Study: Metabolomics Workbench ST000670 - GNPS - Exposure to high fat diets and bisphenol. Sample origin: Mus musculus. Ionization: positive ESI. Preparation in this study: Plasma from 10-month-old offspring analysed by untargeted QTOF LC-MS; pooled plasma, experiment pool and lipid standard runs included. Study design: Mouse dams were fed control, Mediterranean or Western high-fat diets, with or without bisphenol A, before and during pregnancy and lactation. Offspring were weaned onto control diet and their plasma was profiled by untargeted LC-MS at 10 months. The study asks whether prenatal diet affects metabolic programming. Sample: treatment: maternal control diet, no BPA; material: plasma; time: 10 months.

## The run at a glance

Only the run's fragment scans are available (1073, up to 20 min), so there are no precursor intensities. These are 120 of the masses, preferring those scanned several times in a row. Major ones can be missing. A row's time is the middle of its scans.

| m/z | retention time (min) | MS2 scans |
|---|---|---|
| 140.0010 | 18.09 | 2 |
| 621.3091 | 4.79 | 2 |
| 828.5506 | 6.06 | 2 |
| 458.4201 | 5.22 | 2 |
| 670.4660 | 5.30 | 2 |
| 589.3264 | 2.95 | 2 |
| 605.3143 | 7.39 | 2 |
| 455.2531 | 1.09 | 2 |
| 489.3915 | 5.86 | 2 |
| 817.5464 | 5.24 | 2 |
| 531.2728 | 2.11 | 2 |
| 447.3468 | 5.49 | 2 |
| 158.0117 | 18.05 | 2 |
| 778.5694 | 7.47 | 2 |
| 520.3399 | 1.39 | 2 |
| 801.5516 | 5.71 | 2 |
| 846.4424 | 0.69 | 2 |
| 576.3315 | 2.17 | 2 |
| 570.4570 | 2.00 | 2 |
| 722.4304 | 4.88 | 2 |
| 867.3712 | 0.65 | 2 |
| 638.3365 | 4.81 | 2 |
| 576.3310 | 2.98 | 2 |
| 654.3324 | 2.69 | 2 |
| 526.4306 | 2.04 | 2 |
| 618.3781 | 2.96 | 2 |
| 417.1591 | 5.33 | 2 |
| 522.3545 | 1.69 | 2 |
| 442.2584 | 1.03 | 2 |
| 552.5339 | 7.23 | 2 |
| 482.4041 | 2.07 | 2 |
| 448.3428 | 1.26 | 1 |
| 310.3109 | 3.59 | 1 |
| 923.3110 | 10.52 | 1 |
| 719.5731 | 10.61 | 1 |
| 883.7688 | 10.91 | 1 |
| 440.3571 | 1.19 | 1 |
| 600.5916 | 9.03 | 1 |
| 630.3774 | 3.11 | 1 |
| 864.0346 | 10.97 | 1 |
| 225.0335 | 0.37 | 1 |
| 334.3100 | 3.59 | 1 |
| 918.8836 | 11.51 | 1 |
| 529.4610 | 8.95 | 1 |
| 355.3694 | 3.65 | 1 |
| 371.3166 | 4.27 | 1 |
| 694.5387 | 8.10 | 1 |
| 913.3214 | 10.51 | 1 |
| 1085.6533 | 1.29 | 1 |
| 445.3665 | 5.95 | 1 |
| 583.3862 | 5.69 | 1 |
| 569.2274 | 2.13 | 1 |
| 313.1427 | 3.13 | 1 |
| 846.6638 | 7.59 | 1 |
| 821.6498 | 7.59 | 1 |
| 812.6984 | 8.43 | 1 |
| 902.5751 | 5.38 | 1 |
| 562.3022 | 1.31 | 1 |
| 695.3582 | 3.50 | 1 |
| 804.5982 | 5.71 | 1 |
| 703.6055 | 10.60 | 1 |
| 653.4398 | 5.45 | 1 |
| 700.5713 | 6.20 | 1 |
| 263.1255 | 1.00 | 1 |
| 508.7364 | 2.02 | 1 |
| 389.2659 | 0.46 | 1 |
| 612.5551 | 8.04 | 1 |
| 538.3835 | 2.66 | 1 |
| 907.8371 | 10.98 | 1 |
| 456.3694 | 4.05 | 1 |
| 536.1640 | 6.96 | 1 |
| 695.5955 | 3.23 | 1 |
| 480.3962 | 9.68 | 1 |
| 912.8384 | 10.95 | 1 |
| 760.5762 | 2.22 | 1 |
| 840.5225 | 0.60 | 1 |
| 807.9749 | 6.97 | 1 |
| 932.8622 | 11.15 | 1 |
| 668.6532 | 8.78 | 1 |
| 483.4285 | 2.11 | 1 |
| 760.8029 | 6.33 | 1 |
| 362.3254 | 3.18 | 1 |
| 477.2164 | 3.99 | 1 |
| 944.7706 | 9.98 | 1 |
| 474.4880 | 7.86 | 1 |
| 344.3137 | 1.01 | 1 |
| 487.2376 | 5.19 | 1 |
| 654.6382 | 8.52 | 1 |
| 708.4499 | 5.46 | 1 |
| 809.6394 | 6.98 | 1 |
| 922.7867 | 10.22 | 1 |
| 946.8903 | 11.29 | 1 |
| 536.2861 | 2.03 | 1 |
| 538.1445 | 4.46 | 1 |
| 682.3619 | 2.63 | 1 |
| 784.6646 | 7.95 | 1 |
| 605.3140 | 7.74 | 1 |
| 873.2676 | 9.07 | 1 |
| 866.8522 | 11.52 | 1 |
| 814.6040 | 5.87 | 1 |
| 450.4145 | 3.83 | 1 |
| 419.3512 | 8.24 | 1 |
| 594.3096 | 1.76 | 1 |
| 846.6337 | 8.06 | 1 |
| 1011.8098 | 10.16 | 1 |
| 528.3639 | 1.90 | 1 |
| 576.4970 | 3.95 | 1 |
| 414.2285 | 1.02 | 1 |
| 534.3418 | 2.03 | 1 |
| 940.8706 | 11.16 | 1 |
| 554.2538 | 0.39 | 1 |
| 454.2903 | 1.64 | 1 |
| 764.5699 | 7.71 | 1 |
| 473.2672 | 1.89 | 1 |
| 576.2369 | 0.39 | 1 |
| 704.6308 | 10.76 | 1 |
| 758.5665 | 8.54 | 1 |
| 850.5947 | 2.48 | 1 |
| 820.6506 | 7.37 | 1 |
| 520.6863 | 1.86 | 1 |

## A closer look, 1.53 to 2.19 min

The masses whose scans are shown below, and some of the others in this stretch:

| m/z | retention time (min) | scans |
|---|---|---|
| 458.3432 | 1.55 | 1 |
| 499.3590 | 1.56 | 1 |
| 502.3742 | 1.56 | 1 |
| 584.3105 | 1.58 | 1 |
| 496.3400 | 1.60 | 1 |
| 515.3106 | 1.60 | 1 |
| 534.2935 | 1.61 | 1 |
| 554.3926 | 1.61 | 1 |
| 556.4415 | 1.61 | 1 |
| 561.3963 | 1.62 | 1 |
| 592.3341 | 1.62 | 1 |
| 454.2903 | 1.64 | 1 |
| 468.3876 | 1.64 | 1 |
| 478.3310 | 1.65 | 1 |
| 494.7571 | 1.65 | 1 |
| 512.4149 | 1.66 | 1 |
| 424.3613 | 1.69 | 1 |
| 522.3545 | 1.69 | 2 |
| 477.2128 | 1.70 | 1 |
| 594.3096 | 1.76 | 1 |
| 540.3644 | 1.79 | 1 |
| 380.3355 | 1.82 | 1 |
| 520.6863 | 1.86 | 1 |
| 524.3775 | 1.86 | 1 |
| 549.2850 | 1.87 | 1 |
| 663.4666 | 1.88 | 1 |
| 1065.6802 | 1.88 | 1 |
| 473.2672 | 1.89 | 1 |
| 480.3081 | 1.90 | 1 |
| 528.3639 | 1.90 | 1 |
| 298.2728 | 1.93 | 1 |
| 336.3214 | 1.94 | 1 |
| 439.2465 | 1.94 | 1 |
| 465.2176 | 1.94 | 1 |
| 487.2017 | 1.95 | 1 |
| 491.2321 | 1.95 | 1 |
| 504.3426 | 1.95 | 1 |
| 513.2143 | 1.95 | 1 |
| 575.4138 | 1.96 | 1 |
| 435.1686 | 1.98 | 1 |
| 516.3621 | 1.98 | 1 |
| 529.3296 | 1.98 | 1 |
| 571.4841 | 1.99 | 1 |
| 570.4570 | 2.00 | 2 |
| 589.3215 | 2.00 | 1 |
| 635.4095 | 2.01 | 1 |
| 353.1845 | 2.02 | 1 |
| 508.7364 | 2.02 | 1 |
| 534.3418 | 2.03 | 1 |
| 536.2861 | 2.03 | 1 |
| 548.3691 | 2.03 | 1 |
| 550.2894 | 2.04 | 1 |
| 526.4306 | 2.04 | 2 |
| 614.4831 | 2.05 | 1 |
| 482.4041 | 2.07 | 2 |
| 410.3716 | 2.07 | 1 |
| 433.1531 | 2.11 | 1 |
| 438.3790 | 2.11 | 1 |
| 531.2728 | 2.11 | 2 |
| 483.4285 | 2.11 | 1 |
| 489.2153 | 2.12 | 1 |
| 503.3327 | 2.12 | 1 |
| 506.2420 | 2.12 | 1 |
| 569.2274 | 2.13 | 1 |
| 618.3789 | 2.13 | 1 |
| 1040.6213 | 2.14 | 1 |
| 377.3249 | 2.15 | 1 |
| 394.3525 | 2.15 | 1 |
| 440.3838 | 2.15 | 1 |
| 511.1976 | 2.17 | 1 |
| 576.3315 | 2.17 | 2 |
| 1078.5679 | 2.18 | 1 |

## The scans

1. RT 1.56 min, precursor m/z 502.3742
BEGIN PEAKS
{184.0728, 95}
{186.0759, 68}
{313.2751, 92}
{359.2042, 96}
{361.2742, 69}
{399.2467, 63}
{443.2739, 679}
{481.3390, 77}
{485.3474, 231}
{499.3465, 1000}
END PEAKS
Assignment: Tentative composition C27H52NO7+. This scan alone may not settle the call.

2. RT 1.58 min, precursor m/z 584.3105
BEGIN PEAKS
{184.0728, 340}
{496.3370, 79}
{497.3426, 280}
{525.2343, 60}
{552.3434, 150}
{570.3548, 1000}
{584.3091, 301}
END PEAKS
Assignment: Tentative composition C28H52KNO7P+. Another ion of the same compound would help confirm this. Much of the strong signal is not assigned to this ion.

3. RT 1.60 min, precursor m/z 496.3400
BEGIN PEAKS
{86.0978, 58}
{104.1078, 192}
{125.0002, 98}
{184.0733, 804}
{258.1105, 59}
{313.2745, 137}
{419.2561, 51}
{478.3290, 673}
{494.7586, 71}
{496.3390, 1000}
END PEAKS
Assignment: [M+H]+ of LPC 16:0, C24H50NO7P (rule-based lipid annotation).
Peak formulas, by exact mass:
  104.1078: C5H14NO+
  125.0002: C2H6O4P+
  184.0733: C5H15NO4P+
  258.1105: C8H21NO6P+
  313.2745: C19H37O3+
  419.2561: C21H40O6P+
  478.3290: C24H49NO6P+ (H2O lost)
  496.3390: precursor

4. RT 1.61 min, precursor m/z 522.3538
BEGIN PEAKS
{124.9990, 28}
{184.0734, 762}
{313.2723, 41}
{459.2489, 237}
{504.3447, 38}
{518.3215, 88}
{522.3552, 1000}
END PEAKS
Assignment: The ion is C26H53NO7P+. (p = 1.00).
Peak formulas, by exact mass:
  184.0734: C5H15NO4P+
  313.2723: C19H37O3+
  504.3447: C26H51NO6P+ (H2O lost)
  522.3552: precursor

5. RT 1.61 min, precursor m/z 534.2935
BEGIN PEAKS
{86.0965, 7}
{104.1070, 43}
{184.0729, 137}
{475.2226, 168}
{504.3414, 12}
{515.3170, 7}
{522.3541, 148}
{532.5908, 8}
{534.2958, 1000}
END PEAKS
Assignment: Elutes with scan 3, and together they fit one molecule, C24H50NO7P, as [M+H]+ there and [M+K]+ here. From this scan alone: Losses from the precursor: C3H9N to 475.2226. Low-mass fragments fit 104.1070 C5H14NO+.

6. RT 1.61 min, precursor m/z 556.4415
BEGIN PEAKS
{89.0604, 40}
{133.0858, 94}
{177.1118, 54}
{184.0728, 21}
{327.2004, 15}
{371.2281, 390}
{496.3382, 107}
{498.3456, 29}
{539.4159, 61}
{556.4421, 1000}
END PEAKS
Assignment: Tentatively Octaethylene glycol monododecyl ether, CCCCCCCCCCCCOCCOCCOCCOCCOCCOCCOCCOCCO or a related isomer (C28H58O9, [M+NH4]+). (p = 0.59).
Peak formulas, by exact mass:
  89.0604: C4H9O2+
  133.0858: C6H13O3+
  177.1118: C8H17O4+
  371.2281: C16H35O9+
  539.4159: C28H59O9+ (NH3 lost)
  556.4421: precursor

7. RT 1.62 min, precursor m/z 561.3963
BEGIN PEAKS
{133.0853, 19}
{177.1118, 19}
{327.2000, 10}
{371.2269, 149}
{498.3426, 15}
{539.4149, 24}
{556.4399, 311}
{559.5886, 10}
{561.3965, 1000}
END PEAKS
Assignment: Elutes with scan 6, and together they fit one molecule, C28H58O9, as [M+NH4]+ there and [M+Na]+ here. So this ion is probably C28H58NaO9+.

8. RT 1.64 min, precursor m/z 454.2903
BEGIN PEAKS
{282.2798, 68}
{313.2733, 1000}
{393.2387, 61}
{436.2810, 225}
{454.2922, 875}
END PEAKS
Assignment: [M+H]+ of LPE 16:0, C21H44NO7P (rule-based lipid annotation).
Peak formulas, by exact mass:
  282.2798: C18H36NO+
  313.2733: C19H37O3+
  393.2387: C19H38O6P+ (C2H7NO lost)
  436.2810: C21H43NO6P+ (H2O lost)
  454.2922: precursor

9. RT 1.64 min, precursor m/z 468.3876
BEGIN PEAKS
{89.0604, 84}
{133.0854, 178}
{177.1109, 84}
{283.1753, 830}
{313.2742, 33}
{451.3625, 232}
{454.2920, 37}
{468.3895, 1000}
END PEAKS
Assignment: Likely formula C24H50O7 ([M+NH4]+, ion C24H54NO7+). (p = 0.98). Class: Organooxygen compounds.
Candidates for C24H50O7 [M+NH4]+, with the chance of each:
  Hexaethylene glycol monododecyl ether, CCCCCCCCCCCCOCCOCCOCCOCCOCCOCCO 0.45
  CCCCCCCCCCC(C)OCCOCCOCCOCCOCCOCCO (in silico) 0.04
  CCCCCCCC(CCCC)OCCOCCOCCOCCOCCOCCO 0.03
  none of these 0.48
Peak formulas, by exact mass:
  283.1753: C12H27O7+
  451.3625: C24H51O7+ (NH3 lost)
  468.3895: precursor

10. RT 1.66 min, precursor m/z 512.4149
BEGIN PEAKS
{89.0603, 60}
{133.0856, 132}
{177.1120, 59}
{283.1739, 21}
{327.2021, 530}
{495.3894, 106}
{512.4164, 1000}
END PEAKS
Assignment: Likely formula C26H54O8 ([M+NH4]+, ion C26H58NO8+). (p = 0.97).
Candidates for C26H54O8 [M+NH4]+, with the chance of each:
  Dodecylheptaglycol, CCCCCCCCCCCCOCCOCCOCCOCCOCCOCCOCCO 0.18
  CCCCCCCCCCC(C)OCCOCCOCCOCCOCCOCCOCCO (in silico) 0.07
  CCCCCCCC(CCCC)OCCOCCOCCOCCOCCOCCOCCO 0.06
  none of these 0.69
Peak formulas, by exact mass:
  89.0603: C4H9O2+
  133.0856: C6H13O3+
  177.1120: C8H17O4+
  327.2021: C14H31O8+
  495.3894: C26H55O8+ (NH3 lost)
  512.4164: precursor

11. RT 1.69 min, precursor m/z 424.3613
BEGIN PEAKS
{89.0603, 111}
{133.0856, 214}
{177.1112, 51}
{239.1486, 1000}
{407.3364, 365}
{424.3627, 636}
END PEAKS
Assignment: [M+NH4]+ of C22H46O6; probably Laureth-5, CCCCCCCCCCCCOCCOCCOCCOCCOCCO or a near isomer. (p = 0.78).
Peak formulas, by exact mass:
  239.1486: C10H23O6+
  407.3364: C22H47O6+ (NH3 lost)
  424.3627: precursor

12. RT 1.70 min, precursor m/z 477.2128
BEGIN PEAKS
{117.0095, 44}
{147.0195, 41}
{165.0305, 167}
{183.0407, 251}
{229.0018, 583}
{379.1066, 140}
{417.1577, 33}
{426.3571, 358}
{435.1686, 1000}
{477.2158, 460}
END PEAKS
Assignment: Tentative composition C22H39O7P2+. (p = 0.74).
Peak formulas, by exact mass:
  165.0305: C5H10O4P+
  229.0018: C5H11O6P2+
  379.1066: C15H25O7P2+ (C7H14 lost)
  435.1686: C19H33O7P2+ (C3H6 lost)
  477.2158: precursor

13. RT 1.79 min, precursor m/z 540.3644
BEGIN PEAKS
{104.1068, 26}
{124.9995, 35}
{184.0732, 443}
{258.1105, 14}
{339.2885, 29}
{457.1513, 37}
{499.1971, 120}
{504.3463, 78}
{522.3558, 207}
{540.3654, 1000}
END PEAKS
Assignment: A weak lead: LPC 18:0;O, C26H54NO8P, [M+H]+. This scan alone may not settle the call. (p = 0.78).
Peak formulas, by exact mass:
  104.1068: C5H14NO+
  124.9995: C2H6O4P+
  184.0732: C5H15NO4P+
  339.2885: C21H39O3+
  504.3463: C26H51NO6P+ (2 H2O lost)
  522.3558: C26H53NO7P+ (H2O lost)
  540.3654: precursor

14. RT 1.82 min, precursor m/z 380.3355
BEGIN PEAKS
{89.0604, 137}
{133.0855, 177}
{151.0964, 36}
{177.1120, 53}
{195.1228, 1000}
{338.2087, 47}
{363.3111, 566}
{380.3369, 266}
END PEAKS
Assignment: [M+NH4]+ of C20H42O5; probably 3,6,9,12-Tetraoxatetracosan-1-ol, CCCCCCCCCCCCOCCOCCOCCOCCO or a near isomer. (p = 0.79).
Peak formulas, by exact mass:
  195.1228: C8H19O5+
  363.3111: C20H43O5+ (NH3 lost)
  380.3369: precursor

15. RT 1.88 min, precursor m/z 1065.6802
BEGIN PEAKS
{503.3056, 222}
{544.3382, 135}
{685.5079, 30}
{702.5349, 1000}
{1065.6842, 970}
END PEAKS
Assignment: A weak lead: LPC 18:1, C26H52NO7P, [2M+Na]+. Another ion of the same compound would help confirm this. (p = 0.67)

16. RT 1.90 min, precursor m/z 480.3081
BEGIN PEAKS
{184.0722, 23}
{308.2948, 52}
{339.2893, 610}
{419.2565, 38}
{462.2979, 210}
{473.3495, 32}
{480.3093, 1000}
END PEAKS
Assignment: Level 3: LPE 18:1 | C23H46NO7P | [M+H]+. The chain is known only by its carbons and double bonds.
Peak formulas, by exact mass:
  308.2948: C20H38NO+
  339.2893: C21H39O3+
  419.2565: C21H40O6P+ (C2H7NO lost)
  462.2979: C23H45NO6P+ (H2O lost)
  480.3093: precursor

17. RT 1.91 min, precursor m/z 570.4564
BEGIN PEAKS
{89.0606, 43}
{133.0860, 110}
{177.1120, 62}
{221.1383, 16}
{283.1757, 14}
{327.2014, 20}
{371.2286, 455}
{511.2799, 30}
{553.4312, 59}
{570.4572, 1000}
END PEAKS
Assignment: Likely formula C29H60O9 ([M+NH4]+, ion C29H64NO9+). (p = 0.96).
Candidates for C29H60O9 [M+NH4]+, with the chance of each:
  CCCCCCCCCCCC(C)OCCOCCOCCOCCOCCOCCOCCOCCO 0.23
  CCCCCCCCCCCCCOCCOCCOCCOCCOCCOCCOCCOCCO 0.06
  CCCCCCC(CCCCCC)OCCOCCOCCOCCOCCOCCOCCOCCO (in silico) 0.03
  none of these 0.68
Peak formulas, by exact mass:
  89.0606: C4H9O2+
  133.0860: C6H13O3+
  177.1120: C8H17O4+
  327.2014: C14H31O8+
  371.2286: C16H35O9+
  553.4312: C29H61O9+ (NH3 lost)
  570.4572: precursor

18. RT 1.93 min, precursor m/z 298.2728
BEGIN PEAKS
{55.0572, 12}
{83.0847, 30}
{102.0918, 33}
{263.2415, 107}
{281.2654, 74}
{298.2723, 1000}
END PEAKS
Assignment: Tentative composition C18H36NO2+.

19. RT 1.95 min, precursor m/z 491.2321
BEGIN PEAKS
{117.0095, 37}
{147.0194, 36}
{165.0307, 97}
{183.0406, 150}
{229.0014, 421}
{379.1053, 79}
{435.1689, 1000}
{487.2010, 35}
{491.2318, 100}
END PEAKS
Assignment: Tentative composition C23H41O7P2+. (p = 0.59). Class: Benzene and substituted derivatives.
Peak formulas, by exact mass:
  165.0307: C5H10O4P+
  229.0014: C5H11O6P2+
  379.1053: C15H25O7P2+
  435.1689: C19H33O7P2+ (C4H8 lost)
  491.2318: precursor

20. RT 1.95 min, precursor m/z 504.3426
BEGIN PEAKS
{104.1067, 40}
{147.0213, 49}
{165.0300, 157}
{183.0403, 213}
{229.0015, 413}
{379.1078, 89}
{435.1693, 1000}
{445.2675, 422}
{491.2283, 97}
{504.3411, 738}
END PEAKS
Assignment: Likely formula C24H52NO6P ([M+Na]+, ion C24H52NNaO6P+).

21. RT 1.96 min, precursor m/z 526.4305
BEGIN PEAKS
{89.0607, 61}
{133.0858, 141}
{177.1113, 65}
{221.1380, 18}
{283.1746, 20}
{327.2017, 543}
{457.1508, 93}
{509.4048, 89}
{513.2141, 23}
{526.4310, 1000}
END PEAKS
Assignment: Likely formula C27H56O8 ([M+NH4]+, ion C27H60NO8+). (p = 0.91). Class: Organooxygen compounds.
Peak formulas, by exact mass:
  327.2017: C14H31O8+
  509.4048: C27H57O8+ (NH3 lost)
  526.4310: precursor

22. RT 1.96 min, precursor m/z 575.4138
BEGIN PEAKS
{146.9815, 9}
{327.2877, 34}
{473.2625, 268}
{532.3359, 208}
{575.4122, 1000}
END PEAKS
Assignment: Elutes with scan 17, and the two masses fit one molecule, C29H60O9, as [M+NH4]+ there and [M+Na]+ here. The ion is then C29H60NaO9+.

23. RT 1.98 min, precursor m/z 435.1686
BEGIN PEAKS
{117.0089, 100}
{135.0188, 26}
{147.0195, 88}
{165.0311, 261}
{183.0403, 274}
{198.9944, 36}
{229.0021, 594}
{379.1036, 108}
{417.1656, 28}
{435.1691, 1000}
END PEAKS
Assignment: Tentative composition C24H29NaO4P+. May be an in-source fragment. (p = 0.77).
Peak formulas, by exact mass:
  135.0188: C2H9NaO3P+
  229.0021: C10H7NaO3P+
  435.1691: precursor

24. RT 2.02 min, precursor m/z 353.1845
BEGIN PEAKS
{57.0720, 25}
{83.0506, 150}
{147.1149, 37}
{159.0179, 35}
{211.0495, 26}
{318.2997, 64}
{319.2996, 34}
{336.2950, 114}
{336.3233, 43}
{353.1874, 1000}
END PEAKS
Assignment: No confident match or formula.

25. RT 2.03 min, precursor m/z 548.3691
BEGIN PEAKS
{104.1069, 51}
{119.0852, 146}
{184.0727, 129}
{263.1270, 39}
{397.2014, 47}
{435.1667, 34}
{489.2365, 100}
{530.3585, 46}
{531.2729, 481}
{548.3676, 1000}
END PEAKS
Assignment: The ion is C28H55NO7P+.

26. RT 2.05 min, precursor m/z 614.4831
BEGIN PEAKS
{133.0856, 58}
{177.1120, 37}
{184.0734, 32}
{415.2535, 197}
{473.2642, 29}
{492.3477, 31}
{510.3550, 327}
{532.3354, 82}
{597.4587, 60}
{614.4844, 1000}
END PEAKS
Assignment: Likely formula C31H64O10 ([M+NH4]+, ion C31H68NO10+).

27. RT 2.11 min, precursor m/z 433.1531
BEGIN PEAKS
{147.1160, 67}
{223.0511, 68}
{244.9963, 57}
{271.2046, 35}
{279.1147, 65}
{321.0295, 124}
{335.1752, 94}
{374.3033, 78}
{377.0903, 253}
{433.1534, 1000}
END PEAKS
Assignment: Losses from the precursor: C4H8 to 377.0903, H3PO4 to 335.1752. Tentative formulas, best first: C24H27NaO4P+, score 0.08.

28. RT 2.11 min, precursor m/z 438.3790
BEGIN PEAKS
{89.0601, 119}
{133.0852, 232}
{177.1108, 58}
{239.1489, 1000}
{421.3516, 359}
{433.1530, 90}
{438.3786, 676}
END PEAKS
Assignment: Likely formula C23H48O6 ([M+NH4]+, ion C23H52NO6+). (p = 0.98).
Candidates for C23H48O6 [M+NH4]+, with the chance of each:
  2-[2-[2-[2-(2-tridecoxyethoxy)ethoxy]ethoxy]ethoxy]ethanol, CCCCCCCCCCCCCOCCOCCOCCOCCOCCO 0.16
  CCCCCCCCCCCC(C)OCCOCCOCCOCCOCCO (in silico) 0.06
  none of these 0.78
Peak formulas, by exact mass:
  239.1489: C10H23O6+
  421.3516: C23H49O6+ (NH3 lost)
  438.3786: precursor

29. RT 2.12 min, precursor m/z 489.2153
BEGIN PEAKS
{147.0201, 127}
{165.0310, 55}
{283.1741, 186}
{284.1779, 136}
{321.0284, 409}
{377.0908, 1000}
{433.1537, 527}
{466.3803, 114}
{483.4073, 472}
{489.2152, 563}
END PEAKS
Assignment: Tentative composition C23H39O7P2+. Another ion of the same compound would help confirm this. (p = 0.79).
Peak formulas, by exact mass:
  147.0201: C5H8O3P+
  165.0310: C5H10O4P+
  284.1779: C19H24O2+•
  321.0284: C11H15O7P2+
  377.0908: C15H23O7P2+
  433.1537: C19H31O7P2+ (C4H8 lost)
  489.2152: precursor

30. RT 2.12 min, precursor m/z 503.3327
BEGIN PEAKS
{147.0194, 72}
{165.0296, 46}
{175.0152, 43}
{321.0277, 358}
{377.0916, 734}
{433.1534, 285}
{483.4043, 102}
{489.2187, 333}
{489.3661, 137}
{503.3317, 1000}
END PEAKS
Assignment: The ion is C28H48NaO6+. Much of the strong signal is not assigned to this ion.

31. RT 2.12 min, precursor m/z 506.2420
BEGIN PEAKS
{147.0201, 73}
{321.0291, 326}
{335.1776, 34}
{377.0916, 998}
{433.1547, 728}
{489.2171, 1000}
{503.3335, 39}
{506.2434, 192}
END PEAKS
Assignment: Likely formula C23H38O7P2 ([M+NH4]+, ion C23H42NO7P2+). (p = 0.81).
Candidates for C23H38O7P2 [M+NH4]+, with the chance of each:
  CC(C)(C)c1cc(C(C)(C)C)c(OP2OCC3(CO2)COP(=O)(O)OC3)c(C(C)(C)C)c1 (in silico) 0.18
  none of these 0.82
Peak formulas, by exact mass:
  147.0201: C5H8O3P+
  321.0291: C11H15O7P2+
  377.0916: C15H23O7P2+
  433.1547: C19H31O7P2+ (C4H11N lost)
  489.2171: C23H39O7P2+ (NH3 lost)
  506.2434: precursor

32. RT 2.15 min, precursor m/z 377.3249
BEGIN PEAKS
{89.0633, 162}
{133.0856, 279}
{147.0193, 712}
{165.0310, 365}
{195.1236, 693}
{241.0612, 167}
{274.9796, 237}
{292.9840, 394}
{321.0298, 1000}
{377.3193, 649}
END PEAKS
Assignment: Likely formula C21H44O5 ([M+H]+, ion C21H45O5+).

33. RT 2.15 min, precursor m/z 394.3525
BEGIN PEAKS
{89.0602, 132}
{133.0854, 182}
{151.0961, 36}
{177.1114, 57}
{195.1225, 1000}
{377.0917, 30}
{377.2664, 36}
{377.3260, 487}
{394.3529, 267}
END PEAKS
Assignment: Comes out with scan 32, and the two masses fit one molecule, C21H44O5, as [M+H]+ there and [M+NH4]+ here. The ion is then C21H48NO5+.
Candidates for C21H44O5 [M+NH4]+, with the chance of each:
  2-[2-[2-(2-tridecoxyethoxy)ethoxy]ethoxy]ethanol, CCCCCCCCCCCCCOCCOCCOCCOCCO 0.26
  2-[2-[2-[2-(11-methyldodecoxy)ethoxy]ethoxy]ethoxy]ethanol, CC(C)CCCCCCCCCCOCCOCCOCCOCCO 0.03
  none of these 0.71
Peak formulas, by exact mass:
  195.1225: C8H19O5+
  377.3260: C21H45O5+ (NH3 lost)
  394.3529: precursor

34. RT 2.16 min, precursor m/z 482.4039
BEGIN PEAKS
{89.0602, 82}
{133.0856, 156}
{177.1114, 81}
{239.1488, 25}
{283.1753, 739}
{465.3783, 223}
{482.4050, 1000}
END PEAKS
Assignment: Likely formula C25H52O7 ([M+NH4]+, ion C25H56NO7+). (p = 0.94).
Candidates for C25H52O7 [M+NH4]+, with the chance of each:
  CCCCCCCCCCCCCOCCOCCOCCOCCOCCOCCO 0.22
  CCCCCCCCCCCC(C)OCCOCCOCCOCCOCCOCCO (in silico) 0.10
  none of these 0.68
Peak formulas, by exact mass:
  283.1753: C12H27O7+
  465.3783: C25H53O7+ (NH3 lost)
  482.4050: precursor

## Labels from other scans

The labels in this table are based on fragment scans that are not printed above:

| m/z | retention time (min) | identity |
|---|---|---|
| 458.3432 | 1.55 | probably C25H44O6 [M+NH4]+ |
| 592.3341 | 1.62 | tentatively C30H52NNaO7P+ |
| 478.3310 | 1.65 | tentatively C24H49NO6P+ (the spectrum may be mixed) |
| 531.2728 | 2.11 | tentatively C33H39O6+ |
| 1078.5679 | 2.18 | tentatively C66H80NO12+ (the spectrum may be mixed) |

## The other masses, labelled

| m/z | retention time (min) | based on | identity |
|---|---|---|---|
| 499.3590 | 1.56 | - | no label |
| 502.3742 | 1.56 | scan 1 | tentatively C27H52NO7+ |
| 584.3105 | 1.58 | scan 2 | tentatively C28H52KNO7P+ (the spectrum may be mixed) |
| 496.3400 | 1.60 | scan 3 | LPC 16:0, C24H50NO7P [M+H]+ |
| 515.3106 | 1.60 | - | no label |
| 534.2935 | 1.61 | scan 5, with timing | probably [M+K]+ of the molecule that gives 496.3400 (LPC 16:0) |
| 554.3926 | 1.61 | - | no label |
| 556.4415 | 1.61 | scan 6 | tentatively Octaethylene glycol monododecyl ether or an isomer, C28H58O9 [M+NH4]+, usually a lab contaminant |
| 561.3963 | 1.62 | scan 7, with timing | probably [M+Na]+ of the molecule that gives 556.4415 (tentatively Octaethylene glycol monododecyl ether or an isomer), usually a lab contaminant |
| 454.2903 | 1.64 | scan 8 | LPE 16:0, C21H44NO7P [M+H]+ |
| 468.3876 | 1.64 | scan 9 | probably C24H50O7 [M+NH4]+, in a PEG-type series, so probably a contaminant |
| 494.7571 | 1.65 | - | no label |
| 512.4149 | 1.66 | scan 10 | probably C26H54O8 [M+NH4]+, in a PEG-type series, so probably a contaminant |
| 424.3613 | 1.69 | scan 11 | likely Laureth-5 or an isomer, C22H46O6 [M+NH4]+, usually a lab contaminant |
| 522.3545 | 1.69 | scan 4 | C26H53NO7P+ |
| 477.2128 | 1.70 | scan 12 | tentatively C22H39O7P2+ |
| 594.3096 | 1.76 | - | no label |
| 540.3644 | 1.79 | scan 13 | tentatively LPC 18:0;O, C26H54NO8P [M+H]+ |
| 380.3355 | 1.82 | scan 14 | likely 3,6,9,12-Tetraoxatetracosan-1-ol or an isomer, C20H42O5 [M+NH4]+, usually a lab contaminant |
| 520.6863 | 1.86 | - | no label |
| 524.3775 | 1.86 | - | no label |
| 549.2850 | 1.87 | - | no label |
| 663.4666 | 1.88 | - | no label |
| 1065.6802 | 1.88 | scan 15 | tentatively LPC 18:1, C26H52NO7P [2M+Na]+ |
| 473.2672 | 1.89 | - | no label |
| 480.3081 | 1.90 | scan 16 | LPE 18:1, C23H46NO7P [M+H]+ |
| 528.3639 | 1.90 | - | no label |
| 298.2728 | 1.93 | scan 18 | tentatively C18H36NO2+ |
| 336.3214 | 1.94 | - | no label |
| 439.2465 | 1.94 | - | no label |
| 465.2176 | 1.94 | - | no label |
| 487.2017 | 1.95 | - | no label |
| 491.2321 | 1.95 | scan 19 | tentatively C23H41O7P2+ |
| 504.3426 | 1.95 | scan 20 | probably C24H52NO6P [M+Na]+ |
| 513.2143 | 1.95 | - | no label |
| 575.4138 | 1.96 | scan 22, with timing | probably [M+Na]+ of the molecule that gives 570.4570 (C29H60O9), in a PEG-type series, so probably a contaminant |
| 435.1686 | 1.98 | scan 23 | tentatively C24H29NaO4P+ |
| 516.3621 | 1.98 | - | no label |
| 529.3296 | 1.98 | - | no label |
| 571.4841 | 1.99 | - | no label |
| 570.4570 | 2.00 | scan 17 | probably C29H60O9 [M+NH4]+, in a PEG-type series, so probably a contaminant |
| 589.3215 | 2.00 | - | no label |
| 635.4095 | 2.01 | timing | probably [M+K]+ of the molecule that gives 614.4831 (C31H64O10), in a PEG-type series, so probably a contaminant |
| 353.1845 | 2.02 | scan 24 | no label |
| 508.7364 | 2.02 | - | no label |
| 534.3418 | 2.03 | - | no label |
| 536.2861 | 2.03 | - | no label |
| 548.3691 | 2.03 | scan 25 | probably C28H55NO7P+ |
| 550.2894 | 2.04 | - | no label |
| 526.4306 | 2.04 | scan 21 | probably C27H56O8 [M+NH4]+, in a PEG-type series, so probably a contaminant |
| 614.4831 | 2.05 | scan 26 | probably C31H64O10 [M+NH4]+, in a PEG-type series, so probably a contaminant |
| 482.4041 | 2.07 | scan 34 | probably C25H52O7 [M+NH4]+, in a PEG-type series, so probably a contaminant |
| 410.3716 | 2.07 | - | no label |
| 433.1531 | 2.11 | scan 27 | no label |
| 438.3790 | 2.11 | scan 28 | probably C23H48O6 [M+NH4]+, in a PEG-type series, so probably a contaminant |
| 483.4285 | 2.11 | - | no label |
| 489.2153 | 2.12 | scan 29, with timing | probably [M+H]+ of the molecule that gives 506.2420 (C23H38O7P2) |
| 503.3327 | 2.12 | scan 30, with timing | probably C28H48NaO6+ (the spectrum may be mixed), though it may just be [M+K]+ of the molecule that gives 482.4041 (C25H52O7) |
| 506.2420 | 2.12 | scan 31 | probably C23H38O7P2 [M+NH4]+ |
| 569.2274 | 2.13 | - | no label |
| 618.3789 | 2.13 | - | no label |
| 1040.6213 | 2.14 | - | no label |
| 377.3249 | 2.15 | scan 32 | probably C21H44O5 [M+H]+ |
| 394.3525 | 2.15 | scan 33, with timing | probably [M+NH4]+ of the molecule that gives 377.3249 (C21H44O5) |
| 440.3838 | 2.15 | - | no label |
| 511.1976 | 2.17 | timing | probably [M+Na]+ of the molecule that gives 506.2420 (C23H38O7P2) |
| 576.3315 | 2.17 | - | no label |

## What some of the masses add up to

- At 1.60 min, 2 masses probably come from one molecule, LPC 16:0 (C24H50NO7P): 496.3400 [M+H]+ and 534.2935 [M+K]+.
- At 1.61 min, 2 masses probably come from one molecule, tentatively Octaethylene glycol monododecyl ether or an isomer (C28H58O9), usually a lab contaminant: 556.4415 [M+NH4]+ and 561.3963 [M+Na]+.
- At 2.00 min, 2 masses probably come from one molecule, C29H60O9, in a PEG-type series, so probably a contaminant: 570.4570 [M+NH4]+ and 575.4138 [M+Na]+.
- At 2.05 min, 2 masses probably come from one molecule, C31H64O10, in a PEG-type series, so probably a contaminant: 614.4831 [M+NH4]+ and 635.4095 [M+K]+.
- At 2.12 min, 3 masses probably come from one molecule, C23H38O7P2: 506.2420 [M+NH4]+, 489.2153 [M+H]+ and 511.1976 [M+Na]+.
- At 2.15 min, 2 masses probably come from one molecule, C21H44O5: 377.3249 [M+H]+ and 394.3525 [M+NH4]+.